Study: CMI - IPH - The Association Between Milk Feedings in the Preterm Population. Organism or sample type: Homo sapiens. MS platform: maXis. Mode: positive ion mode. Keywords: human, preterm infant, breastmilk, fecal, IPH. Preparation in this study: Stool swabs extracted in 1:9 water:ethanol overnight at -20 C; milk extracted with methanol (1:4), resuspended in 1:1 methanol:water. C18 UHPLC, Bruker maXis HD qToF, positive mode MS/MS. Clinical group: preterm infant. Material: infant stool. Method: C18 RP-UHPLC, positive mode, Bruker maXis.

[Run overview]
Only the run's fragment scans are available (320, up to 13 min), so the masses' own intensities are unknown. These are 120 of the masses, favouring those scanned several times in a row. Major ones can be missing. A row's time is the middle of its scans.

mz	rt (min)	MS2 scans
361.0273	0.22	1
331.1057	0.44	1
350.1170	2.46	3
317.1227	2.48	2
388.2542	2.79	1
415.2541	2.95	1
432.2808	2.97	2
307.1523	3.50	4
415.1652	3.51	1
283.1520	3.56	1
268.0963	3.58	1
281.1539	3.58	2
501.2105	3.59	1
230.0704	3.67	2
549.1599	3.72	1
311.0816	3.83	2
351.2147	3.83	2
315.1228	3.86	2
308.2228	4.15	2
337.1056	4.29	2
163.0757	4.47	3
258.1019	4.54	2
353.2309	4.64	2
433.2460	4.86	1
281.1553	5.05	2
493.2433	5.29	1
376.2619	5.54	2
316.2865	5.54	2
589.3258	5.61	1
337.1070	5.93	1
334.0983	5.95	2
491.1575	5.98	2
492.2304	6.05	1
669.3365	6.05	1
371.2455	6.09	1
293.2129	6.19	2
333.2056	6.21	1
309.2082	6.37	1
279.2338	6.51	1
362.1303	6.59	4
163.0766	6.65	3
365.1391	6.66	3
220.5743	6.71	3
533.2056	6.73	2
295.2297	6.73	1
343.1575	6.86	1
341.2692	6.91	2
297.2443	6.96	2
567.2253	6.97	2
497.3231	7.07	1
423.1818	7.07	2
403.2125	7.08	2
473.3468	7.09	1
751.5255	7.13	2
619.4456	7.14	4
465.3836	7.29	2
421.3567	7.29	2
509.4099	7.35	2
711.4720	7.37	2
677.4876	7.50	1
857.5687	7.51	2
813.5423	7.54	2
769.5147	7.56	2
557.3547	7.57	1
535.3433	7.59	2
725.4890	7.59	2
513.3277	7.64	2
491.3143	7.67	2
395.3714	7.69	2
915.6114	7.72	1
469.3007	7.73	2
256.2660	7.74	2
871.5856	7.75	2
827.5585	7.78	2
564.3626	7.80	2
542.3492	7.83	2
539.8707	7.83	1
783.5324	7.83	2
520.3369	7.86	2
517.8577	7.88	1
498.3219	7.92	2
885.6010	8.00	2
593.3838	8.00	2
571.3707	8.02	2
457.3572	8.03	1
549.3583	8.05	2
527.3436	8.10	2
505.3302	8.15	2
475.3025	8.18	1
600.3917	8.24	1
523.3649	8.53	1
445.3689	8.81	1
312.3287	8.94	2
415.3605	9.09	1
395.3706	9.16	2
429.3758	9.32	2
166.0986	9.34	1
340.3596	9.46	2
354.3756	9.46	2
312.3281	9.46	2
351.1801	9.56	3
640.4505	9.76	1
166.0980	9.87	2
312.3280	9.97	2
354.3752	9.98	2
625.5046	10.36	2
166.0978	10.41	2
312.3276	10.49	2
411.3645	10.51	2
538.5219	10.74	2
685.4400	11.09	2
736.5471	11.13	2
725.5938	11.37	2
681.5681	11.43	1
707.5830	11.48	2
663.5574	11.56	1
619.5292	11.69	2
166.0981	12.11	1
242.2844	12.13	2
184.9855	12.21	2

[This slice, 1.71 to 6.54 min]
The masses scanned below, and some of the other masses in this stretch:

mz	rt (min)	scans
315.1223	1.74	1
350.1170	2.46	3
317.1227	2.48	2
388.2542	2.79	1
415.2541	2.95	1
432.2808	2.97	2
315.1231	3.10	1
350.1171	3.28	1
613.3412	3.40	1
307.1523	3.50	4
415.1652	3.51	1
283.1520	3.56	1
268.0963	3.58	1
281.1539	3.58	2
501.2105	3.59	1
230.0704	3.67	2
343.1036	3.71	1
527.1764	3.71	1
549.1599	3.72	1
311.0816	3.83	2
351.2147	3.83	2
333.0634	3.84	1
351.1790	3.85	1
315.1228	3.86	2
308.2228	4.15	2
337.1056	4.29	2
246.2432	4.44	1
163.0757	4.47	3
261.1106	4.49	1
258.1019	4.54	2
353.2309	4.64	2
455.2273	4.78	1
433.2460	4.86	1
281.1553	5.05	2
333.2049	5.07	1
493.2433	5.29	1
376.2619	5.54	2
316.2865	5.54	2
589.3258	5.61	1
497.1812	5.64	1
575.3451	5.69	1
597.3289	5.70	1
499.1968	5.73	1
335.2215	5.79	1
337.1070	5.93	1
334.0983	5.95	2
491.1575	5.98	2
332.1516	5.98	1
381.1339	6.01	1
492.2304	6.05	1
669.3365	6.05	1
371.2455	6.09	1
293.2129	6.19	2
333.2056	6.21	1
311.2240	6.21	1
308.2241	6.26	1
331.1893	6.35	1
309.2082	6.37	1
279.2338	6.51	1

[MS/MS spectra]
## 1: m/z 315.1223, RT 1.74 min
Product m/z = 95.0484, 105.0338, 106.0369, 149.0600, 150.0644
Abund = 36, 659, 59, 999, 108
Likely Diethylene glycol dibenzoate, O=C(OCCOCCOC(=O)c1ccccc1)c1ccccc1 (C18H18O5, [M+H]+). Confidence 0.84.
Structure candidates for C18H18O5 [M+H]+, most likely first:
- Diethylene glycol dibenzoate, O=C(OCCOCCOC(=O)c1ccccc1)c1ccccc1 (0.84)
- none of these (0.16)
Assigned peaks:
- 149.0600 C9H9O2+ (*CCOC(=O)c1ccccc1)
- 105.0338 C7H5O+ benzoyl

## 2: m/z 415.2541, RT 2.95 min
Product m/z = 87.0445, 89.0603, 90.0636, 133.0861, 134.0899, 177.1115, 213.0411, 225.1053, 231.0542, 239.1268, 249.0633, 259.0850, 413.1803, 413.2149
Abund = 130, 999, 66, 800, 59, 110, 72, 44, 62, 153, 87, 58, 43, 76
Likely Nonaethylene glycol, OCCOCCOCCOCCOCCOCCOCCOCCOCCO (C18H38O10, [M+H]+). A better scan would help confirm this. Confidence 0.90.
Structure candidates for C18H38O10 [M+H]+, most likely first:
- Nonaethylene glycol, OCCOCCOCCOCCOCCOCCOCCOCCOCCO (0.90)
- none of these (0.10)
Assigned peaks:
- 177.1115 C8H17O4+ (*CCOCCOCCOCCO)
- 133.0861 C6H13O3+ (*CCOCCOCCO)
- 89.0603 C4H9O2+ (*CCOCCO)
- 87.0445 C4H7O2+

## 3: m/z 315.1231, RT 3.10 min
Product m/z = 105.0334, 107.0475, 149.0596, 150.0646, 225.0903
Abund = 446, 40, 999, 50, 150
Likely Diethylene glycol dibenzoate, O=C(OCCOCCOC(=O)c1ccccc1)c1ccccc1 (C18H18O5, [M+H]+). Confidence 0.82.
Structure candidates for C18H18O5 [M+H]+, most likely first:
- Diethylene glycol dibenzoate, O=C(OCCOCCOC(=O)c1ccccc1)c1ccccc1 (0.82)
- none of these (0.18)
Assigned peaks:
- 225.0903 C15H13O2+ (loss of C3H6O3)
- 149.0596 C9H9O2+ (*CCOC(=O)c1ccccc1)
- 105.0334 C7H5O+ benzoyl

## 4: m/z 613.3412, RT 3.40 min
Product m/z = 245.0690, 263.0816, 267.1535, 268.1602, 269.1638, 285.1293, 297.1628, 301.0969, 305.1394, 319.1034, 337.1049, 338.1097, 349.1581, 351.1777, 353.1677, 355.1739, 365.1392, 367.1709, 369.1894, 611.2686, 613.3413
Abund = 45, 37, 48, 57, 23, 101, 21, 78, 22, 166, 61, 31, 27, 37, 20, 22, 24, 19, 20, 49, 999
The ion is C26H54NaO14+. This ion alone may not settle the call.

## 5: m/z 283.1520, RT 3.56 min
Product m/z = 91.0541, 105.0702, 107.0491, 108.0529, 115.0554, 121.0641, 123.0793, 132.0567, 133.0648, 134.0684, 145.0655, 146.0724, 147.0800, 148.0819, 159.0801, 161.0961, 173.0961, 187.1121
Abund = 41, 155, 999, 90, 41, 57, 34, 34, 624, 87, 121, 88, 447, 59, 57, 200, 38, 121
Small ions: 105.0702 C8H9+. Formula candidates: C15H23O5+, score 0.21. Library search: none.

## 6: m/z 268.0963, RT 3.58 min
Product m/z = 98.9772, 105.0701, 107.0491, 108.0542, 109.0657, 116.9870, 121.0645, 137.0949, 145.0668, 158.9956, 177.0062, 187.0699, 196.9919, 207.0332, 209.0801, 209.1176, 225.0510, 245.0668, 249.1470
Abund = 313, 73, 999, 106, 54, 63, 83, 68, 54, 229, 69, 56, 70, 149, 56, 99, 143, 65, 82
Best ion formula, uncertain: C16H14NO3+. Confidence 0.58.
Assigned peaks:
- 121.0645 C8H9O+
- 109.0657 C7H9O+
- 107.0491 C7H7O+
- 105.0701 C8H9+

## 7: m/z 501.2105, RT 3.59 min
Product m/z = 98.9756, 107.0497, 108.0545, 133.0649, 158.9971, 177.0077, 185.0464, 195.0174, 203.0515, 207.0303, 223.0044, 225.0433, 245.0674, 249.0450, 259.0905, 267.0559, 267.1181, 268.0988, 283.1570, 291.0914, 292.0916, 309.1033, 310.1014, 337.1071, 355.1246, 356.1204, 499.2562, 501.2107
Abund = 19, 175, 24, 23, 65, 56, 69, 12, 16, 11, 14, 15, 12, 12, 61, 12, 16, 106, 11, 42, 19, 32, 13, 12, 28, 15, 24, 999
Likely formula C25H34O9 ([M+Na]+, ion C25H34NaO9+).

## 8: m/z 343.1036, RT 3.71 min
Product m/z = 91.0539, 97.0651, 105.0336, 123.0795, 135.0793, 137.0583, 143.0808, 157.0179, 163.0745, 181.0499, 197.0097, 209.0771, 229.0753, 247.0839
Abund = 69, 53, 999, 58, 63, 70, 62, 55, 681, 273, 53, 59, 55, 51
Likely formula C15H20O10 ([M+H-H2O]+, ion C15H19O9+). A better scan would help confirm this. Confidence 0.76.
Structure candidates for C15H20O10 [M+H-H2O]+, most likely first:
- COc1cc(C(=O)OCC2OC(O)C(O)C(O)C2O)cc(OC)c1O (0.24)
- Benzoic acid + 1O, 2MeO, O-Hex, COc1cc(C(=O)OC2OC(CO)C(O)C(O)C2O)cc(OC)c1O (0.07)
- COc1cc(C(=O)OC2C(O)OC(CO)C(O)C2O)cc(OC)c1O (0.04)
- COc1cc(C(=O)OC2C(O)C(O)OC(CO)C2O)cc(OC)c1O (in silico) (0.03)
- none of these (0.62)
Assigned peaks:
- 181.0499 C9H9O4+
- 163.0745 C10H11O2+
- 123.0795 C8H11O+
- 105.0336 C7H5O+
- 97.0651 C6H9O+
- 91.0539 C7H7+

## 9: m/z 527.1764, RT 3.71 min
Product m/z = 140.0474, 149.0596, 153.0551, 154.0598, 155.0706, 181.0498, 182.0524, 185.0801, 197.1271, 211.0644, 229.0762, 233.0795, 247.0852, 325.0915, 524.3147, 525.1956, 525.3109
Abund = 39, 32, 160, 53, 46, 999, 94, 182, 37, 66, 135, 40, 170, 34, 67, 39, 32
[M+H]+ of C24H30O13; a weak lead is COc1cc(C(=O)OCC2OC(Oc3cc(OC)c(OC)c(OC)c3)C(O)C(O)C2O)cc(OC)c1O or something close to it. Confidence 0.52. Likely class: Tannins.
Structure candidates for C24H30O13 [M+H]+, most likely first:
- COc1cc(C(=O)OCC2OC(Oc3cc(OC)c(OC)c(OC)c3)C(O)C(O)C2O)cc(OC)c1O (0.12)
- COc1cc(OC)c(OC2OC(COC(=O)c3cc(OC)c(O)c(OC)c3)C(O)C(O)C2O)c(OC)c1 (in silico) (0.04)
- none of these (0.84)
Assigned peaks:
- 185.0801 C9H13O4+
- 181.0498 C9H9O4+
- 155.0706 C8H11O3+
- 153.0551 C8H9O3+

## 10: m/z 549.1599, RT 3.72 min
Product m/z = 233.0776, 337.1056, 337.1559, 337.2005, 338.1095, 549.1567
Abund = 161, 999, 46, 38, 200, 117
Appears at about the same time as scan 9, and together they fit one molecule, C24H30O13, as [M+H]+ there and [M+Na]+ here. [M+Na]+ of C24H30O13; a weak lead is COc1cc(C(=O)OCC2OC(Oc3cc(OC)c(OC)c(OC)c3)C(O)C(O)C2O)cc(OC)c1O or something close to it. This ion alone may not settle the call. Confidence 0.51.
Assigned peaks:
- 549.1567 C24H30NaO13+ (precursor)
- 337.1056 C18H18NaO5+
- 233.0776 C11H14NaO4+

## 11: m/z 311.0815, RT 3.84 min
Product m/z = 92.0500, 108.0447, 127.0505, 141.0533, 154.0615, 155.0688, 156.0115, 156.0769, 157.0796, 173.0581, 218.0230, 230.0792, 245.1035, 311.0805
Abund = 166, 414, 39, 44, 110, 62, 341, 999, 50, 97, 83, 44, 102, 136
Likely Sulfadimethoxine, COc1cc(NS(=O)(=O)c2ccc(N)cc2)nc(OC)n1 (C12H14N4O4S, [M+H]+). Confidence 0.79. Likely class: Benzene and substituted derivatives.
Structure candidates for C12H14N4O4S [M+H]+, most likely first:
- Sulfadimethoxine, COc1cc(NS(=O)(=O)c2ccc(N)cc2)nc(OC)n1 (0.79)
- sulphamoprine, COc1cc(OC)nc(NS(=O)(=O)c2ccc(N)cc2)n1 (0.09)
- Sulfadoxine, COc1ncnc(NS(=O)(=O)c2ccc(N)cc2)c1OC (0.05)
- none of these (0.07)
Assigned peaks:
- 311.0805 C12H15N4O4S+ (precursor)
- 245.1035 C12H13N4O2+ (loss of H2O2S)
- 218.0230 C6H8N3O4S+ (*S(=O)(=O)Nc1cc(OC)nc(OC)n1)
- 156.0769 C6H10N3O2+ (*Nc1cc(OC)nc(OC)n1)
- 156.0115 C6H6NO2S+ (*S(=O)(=O)c1ccc(N)cc1)
- 154.0615 C6H8N3O2+ (*Nc1cc(OC)nc(OC)n1)
- 108.0447 C6H6NO+
- 92.0500 C6H6N+ (*c1ccc(N)cc1)

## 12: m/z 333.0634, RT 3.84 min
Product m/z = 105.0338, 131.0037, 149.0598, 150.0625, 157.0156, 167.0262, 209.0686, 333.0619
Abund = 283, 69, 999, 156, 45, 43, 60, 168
Appears at about the same time as scan 11, and together they fit one molecule, C12H14N4O4S, as [M+H]+ there and [M+Na]+ here. Likely Sulfadimethoxine, COc1cc(NS(=O)(=O)c2ccc(N)cc2)nc(OC)n1 (C12H14N4O4S, [M+Na]+). Confidence 0.73. Likely class: Benzene and substituted derivatives. This ion alone may not settle the call.
Assigned peaks:
- 333.0619 C12H14N4NaO4S+ (precursor)
- 209.0686 C11H10N2NaO+
- 167.0262 C5H8N2NaOS+
- 149.0598 C9H9O2+
- 105.0338 C7H5O+

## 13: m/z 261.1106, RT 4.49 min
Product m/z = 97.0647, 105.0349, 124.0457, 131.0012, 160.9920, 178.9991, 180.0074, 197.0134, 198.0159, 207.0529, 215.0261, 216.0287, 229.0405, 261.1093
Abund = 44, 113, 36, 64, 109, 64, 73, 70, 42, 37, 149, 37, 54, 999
The ion is C13H18NaO4+. This ion alone may not settle the call.

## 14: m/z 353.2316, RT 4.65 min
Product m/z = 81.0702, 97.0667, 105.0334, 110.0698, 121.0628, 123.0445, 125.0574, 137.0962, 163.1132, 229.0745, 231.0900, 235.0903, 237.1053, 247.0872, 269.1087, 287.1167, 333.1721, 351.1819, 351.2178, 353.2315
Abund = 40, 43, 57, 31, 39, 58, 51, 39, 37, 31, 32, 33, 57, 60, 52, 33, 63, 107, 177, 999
The ion is C20H33O5+. A better scan would help confirm this.

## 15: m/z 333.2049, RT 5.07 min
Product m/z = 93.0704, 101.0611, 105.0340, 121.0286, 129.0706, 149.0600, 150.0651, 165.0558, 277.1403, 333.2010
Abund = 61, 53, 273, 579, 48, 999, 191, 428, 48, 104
Best ion formula, uncertain: C20H29O4+. The call may need more than this one scan. Confidence 0.54.
Assigned peaks:
- 165.0558 C9H9O3+
- 149.0600 C9H9O2+
- 129.0706 C10H9+
- 121.0286 C7H5O2+
- 105.0340 C7H5O+
- 93.0704 C7H9+

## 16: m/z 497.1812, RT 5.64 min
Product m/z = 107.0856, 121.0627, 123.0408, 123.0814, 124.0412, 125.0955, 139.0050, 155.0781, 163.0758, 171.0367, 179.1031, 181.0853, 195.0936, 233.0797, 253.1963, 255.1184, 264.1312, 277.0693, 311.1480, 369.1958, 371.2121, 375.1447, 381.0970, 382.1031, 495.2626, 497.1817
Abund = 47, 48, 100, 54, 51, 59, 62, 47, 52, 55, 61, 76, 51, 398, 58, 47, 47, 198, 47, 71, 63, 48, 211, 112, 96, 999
Likely formula C25H30O9 ([M+Na]+, ion C25H30NaO9+). A better scan would help confirm this. Confidence 0.78.
Assigned peaks:
- 497.1817 C25H30NaO9+ (precursor)
- 382.1031 C19H19NaO7+•
- 381.0970 C19H18NaO7+
- 375.1447 C20H23O7+
- 255.1184 C20H15+
- 253.1963 C19H25+
- 181.0853 C10H13O3+
- 163.0758 C10H11O2+
- 125.0955 C8H13O+
- 123.0814 C8H11O+
- 121.0627 C6H10NaO+
- 107.0856 C8H11+

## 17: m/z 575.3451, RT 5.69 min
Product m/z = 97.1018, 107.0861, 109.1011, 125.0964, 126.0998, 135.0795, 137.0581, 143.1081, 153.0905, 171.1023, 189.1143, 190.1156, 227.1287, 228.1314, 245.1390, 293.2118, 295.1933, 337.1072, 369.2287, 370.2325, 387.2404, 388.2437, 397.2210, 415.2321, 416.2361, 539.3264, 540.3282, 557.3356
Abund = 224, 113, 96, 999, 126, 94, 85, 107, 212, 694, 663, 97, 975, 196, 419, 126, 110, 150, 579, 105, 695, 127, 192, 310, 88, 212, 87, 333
Best ion formula, uncertain: C29H51O11+.
Assigned peaks:
- 557.3356 C29H49O10+ (loss of H2O)
- 415.2321 C21H35O8+
- 397.2210 C21H33O7+
- 387.2404 C20H35O7+
- 369.2287 C20H33O6+
- 293.2118 C18H29O3+
- 245.1390 C12H21O5+
- 227.1287 C12H19O4+
- 171.1023 C9H15O3+
- 153.0905 C9H13O2+
- 125.0964 C8H13O+
- 109.1011 C8H13+
- 107.0861 C8H11+
- 97.1018 C7H13+

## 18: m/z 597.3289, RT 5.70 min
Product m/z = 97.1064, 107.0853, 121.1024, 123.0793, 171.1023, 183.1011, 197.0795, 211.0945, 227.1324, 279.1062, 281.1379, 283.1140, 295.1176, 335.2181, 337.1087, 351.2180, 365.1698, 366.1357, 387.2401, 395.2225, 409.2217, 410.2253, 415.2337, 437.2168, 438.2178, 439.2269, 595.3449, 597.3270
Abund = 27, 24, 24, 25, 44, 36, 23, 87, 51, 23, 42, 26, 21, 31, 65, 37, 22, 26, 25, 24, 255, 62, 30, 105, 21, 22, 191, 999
Best ion formula, uncertain: C29H50NaO11+.
Assigned peaks:
- 597.3270 C29H50NaO11+ (precursor)
- 437.2168 C21H34NaO8+
- 415.2337 C21H35O8+
- 387.2401 C20H35O7+
- 351.2180 C20H31O5+
- 337.1087 C11H22NaO10+
- 335.2181 C18H32NaO4+
- 295.1176 C15H19O6+
- 211.0945 C9H16NaO4+
- 197.0795 C8H14NaO4+
- 183.1011 C10H15O3+
- 171.1023 C9H15O3+
- 107.0853 C8H11+

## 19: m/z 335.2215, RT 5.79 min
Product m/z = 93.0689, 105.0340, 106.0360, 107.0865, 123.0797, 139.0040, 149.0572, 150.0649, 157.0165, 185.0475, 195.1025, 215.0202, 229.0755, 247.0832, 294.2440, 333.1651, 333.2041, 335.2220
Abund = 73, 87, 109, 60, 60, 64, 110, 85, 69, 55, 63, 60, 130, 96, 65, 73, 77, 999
Best ion formula, uncertain: C20H31O4+.

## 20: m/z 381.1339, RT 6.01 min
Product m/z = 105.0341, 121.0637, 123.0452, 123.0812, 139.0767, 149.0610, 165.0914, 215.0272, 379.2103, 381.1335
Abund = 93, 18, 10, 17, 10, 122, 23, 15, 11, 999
Small ions: 123.0812 C8H11O+. Formula: undetermined. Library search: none.

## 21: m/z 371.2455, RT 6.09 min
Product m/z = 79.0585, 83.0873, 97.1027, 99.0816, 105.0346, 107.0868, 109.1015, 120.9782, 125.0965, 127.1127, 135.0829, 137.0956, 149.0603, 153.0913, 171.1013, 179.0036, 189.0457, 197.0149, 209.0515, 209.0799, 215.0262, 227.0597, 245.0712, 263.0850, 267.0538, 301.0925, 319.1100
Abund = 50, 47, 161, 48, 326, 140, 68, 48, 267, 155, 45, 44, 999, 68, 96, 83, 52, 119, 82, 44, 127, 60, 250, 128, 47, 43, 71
Small ions: 127.1127 C8H15O+, 109.1015 C8H13+. Formula: undetermined. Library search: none.

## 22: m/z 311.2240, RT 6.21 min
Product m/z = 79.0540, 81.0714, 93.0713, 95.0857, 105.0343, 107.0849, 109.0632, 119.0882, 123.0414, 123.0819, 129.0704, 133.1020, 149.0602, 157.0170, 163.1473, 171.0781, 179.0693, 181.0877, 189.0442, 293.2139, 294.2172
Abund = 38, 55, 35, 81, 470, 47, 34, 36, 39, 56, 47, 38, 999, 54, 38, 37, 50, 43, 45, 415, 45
Likely formula C18H30O4 ([M+H]+, ion C18H31O4+). Confidence 0.87.
Assigned peaks:
- 149.0602 C9H9O2+
- 129.0704 C10H9+
- 107.0849 C8H11+
- 105.0343 C7H5O+
- 95.0857 C7H11+

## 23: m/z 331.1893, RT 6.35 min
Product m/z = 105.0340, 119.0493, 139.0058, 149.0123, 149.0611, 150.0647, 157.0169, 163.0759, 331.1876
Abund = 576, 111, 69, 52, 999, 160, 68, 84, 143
Best ion formula, uncertain: C18H28NaO4+.

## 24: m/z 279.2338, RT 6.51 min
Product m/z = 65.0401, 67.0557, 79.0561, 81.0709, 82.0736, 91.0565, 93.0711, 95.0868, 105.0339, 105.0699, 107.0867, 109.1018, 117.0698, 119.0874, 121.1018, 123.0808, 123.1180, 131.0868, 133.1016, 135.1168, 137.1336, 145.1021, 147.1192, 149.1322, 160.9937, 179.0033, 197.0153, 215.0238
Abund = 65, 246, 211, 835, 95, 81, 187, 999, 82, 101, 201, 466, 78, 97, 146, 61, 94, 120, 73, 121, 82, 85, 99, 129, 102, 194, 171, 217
The ion is C18H31O2+. A better scan would help confirm this.

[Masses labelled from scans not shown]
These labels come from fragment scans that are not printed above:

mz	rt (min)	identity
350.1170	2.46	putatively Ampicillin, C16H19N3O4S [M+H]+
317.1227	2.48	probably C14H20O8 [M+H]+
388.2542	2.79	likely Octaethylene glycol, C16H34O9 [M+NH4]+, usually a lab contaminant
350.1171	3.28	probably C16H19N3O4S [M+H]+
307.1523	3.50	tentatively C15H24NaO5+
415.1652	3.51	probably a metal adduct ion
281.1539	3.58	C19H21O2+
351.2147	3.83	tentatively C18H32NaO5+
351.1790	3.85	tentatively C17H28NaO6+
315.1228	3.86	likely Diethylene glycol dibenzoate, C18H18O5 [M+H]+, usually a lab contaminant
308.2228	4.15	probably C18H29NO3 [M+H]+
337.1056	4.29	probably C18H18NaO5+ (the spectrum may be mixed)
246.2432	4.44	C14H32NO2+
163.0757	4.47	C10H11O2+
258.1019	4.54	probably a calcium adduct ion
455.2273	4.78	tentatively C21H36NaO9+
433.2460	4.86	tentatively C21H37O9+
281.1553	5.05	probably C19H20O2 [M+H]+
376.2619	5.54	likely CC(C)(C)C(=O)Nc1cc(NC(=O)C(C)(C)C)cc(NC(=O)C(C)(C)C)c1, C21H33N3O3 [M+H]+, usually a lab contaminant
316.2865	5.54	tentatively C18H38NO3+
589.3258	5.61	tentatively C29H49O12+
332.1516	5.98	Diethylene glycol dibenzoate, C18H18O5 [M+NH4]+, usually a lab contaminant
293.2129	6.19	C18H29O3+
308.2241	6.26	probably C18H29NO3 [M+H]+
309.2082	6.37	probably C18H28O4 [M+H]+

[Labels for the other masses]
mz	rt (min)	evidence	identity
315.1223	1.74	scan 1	likely Diethylene glycol dibenzoate, C18H18O5 [M+H]+, usually a lab contaminant
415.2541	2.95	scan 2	likely Nonaethylene glycol, C18H38O10 [M+H]+, usually a lab contaminant
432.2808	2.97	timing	probably [M+NH4]+ of the molecule that gives 415.2541 (likely Nonaethylene glycol), usually a lab contaminant
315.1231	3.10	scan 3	likely Diethylene glycol dibenzoate, C18H18O5 [M+H]+, usually a lab contaminant
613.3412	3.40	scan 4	probably C26H54NaO14+
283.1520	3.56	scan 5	unknown
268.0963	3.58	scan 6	tentatively C16H14NO3+
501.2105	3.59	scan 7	probably C25H34O9 [M+Na]+
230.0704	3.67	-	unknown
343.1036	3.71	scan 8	probably C15H20O10 [M+H-H2O]+
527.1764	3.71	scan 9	tentatively COc1cc(C(=O)OCC2OC(Oc3cc(OC)c(OC)c(OC)c3)C(O)C(O)C2O)cc(OC)c1O or an isomer, C24H30O13 [M+H]+
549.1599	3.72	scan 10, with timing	probably [M+Na]+ of the molecule that gives 527.1764 (C24H30O13)
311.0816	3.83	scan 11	likely Sulfadimethoxine, C12H14N4O4S [M+H]+, often an added standard
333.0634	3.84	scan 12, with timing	probably [M+Na]+ of the molecule that gives 311.0816 (likely Sulfadimethoxine), often an added standard
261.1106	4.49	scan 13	probably C13H18NaO4+
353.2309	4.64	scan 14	probably C20H33O5+
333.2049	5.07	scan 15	tentatively C20H29O4+
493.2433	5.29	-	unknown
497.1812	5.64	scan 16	probably C25H30O9 [M+Na]+
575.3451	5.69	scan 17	tentatively C29H51O11+
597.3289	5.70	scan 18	tentatively C29H50NaO11+
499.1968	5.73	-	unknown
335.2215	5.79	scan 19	tentatively C20H31O4+
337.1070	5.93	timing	probably [M+Na]+ of the molecule that gives 332.1516 (Diethylene glycol dibenzoate), usually a lab contaminant
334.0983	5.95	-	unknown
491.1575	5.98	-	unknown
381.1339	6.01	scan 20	unknown
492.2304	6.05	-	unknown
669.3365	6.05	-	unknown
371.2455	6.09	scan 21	unknown
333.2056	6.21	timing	probably [M+Na]+ of the molecule that gives 311.2240 (C18H30O4)
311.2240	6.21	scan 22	probably C18H30O4 [M+H]+
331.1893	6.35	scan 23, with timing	probably [M+Na]+ of the molecule that gives 309.2082 (C18H28O4)
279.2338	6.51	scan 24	probably C18H31O2+

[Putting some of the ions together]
- At 2.95 min, 2 masses probably come from one molecule, likely Nonaethylene glycol (C18H38O10), usually a lab contaminant: 415.2541 [M+H]+ and 432.2808 [M+NH4]+.
- At 3.71 min, 2 masses probably come from one molecule, tentatively COc1cc(C(=O)OCC2OC(Oc3cc(OC)c(OC)c(OC)c3)C(O)C(O)C2O)cc(OC)c1O or an isomer (C24H30O13): 527.1764 [M+H]+ and 549.1599 [M+Na]+.
- At 3.83 min, 2 masses probably come from one molecule, likely Sulfadimethoxine (C12H14N4O4S), often an added standard: 311.0816 [M+H]+ and 333.0634 [M+Na]+.
- At 5.98 min, 2 masses probably come from one molecule, Diethylene glycol dibenzoate (C18H18O5), usually a lab contaminant: 332.1516 [M+NH4]+ and 337.1070 [M+Na]+.
- At 6.21 min, 2 masses probably come from one molecule, C18H30O4: 311.2240 [M+H]+ and 333.2056 [M+Na]+.
- At 6.37 min, 2 masses probably come from one molecule, C18H28O4: 309.2082 [M+H]+ and 331.1893 [M+Na]+.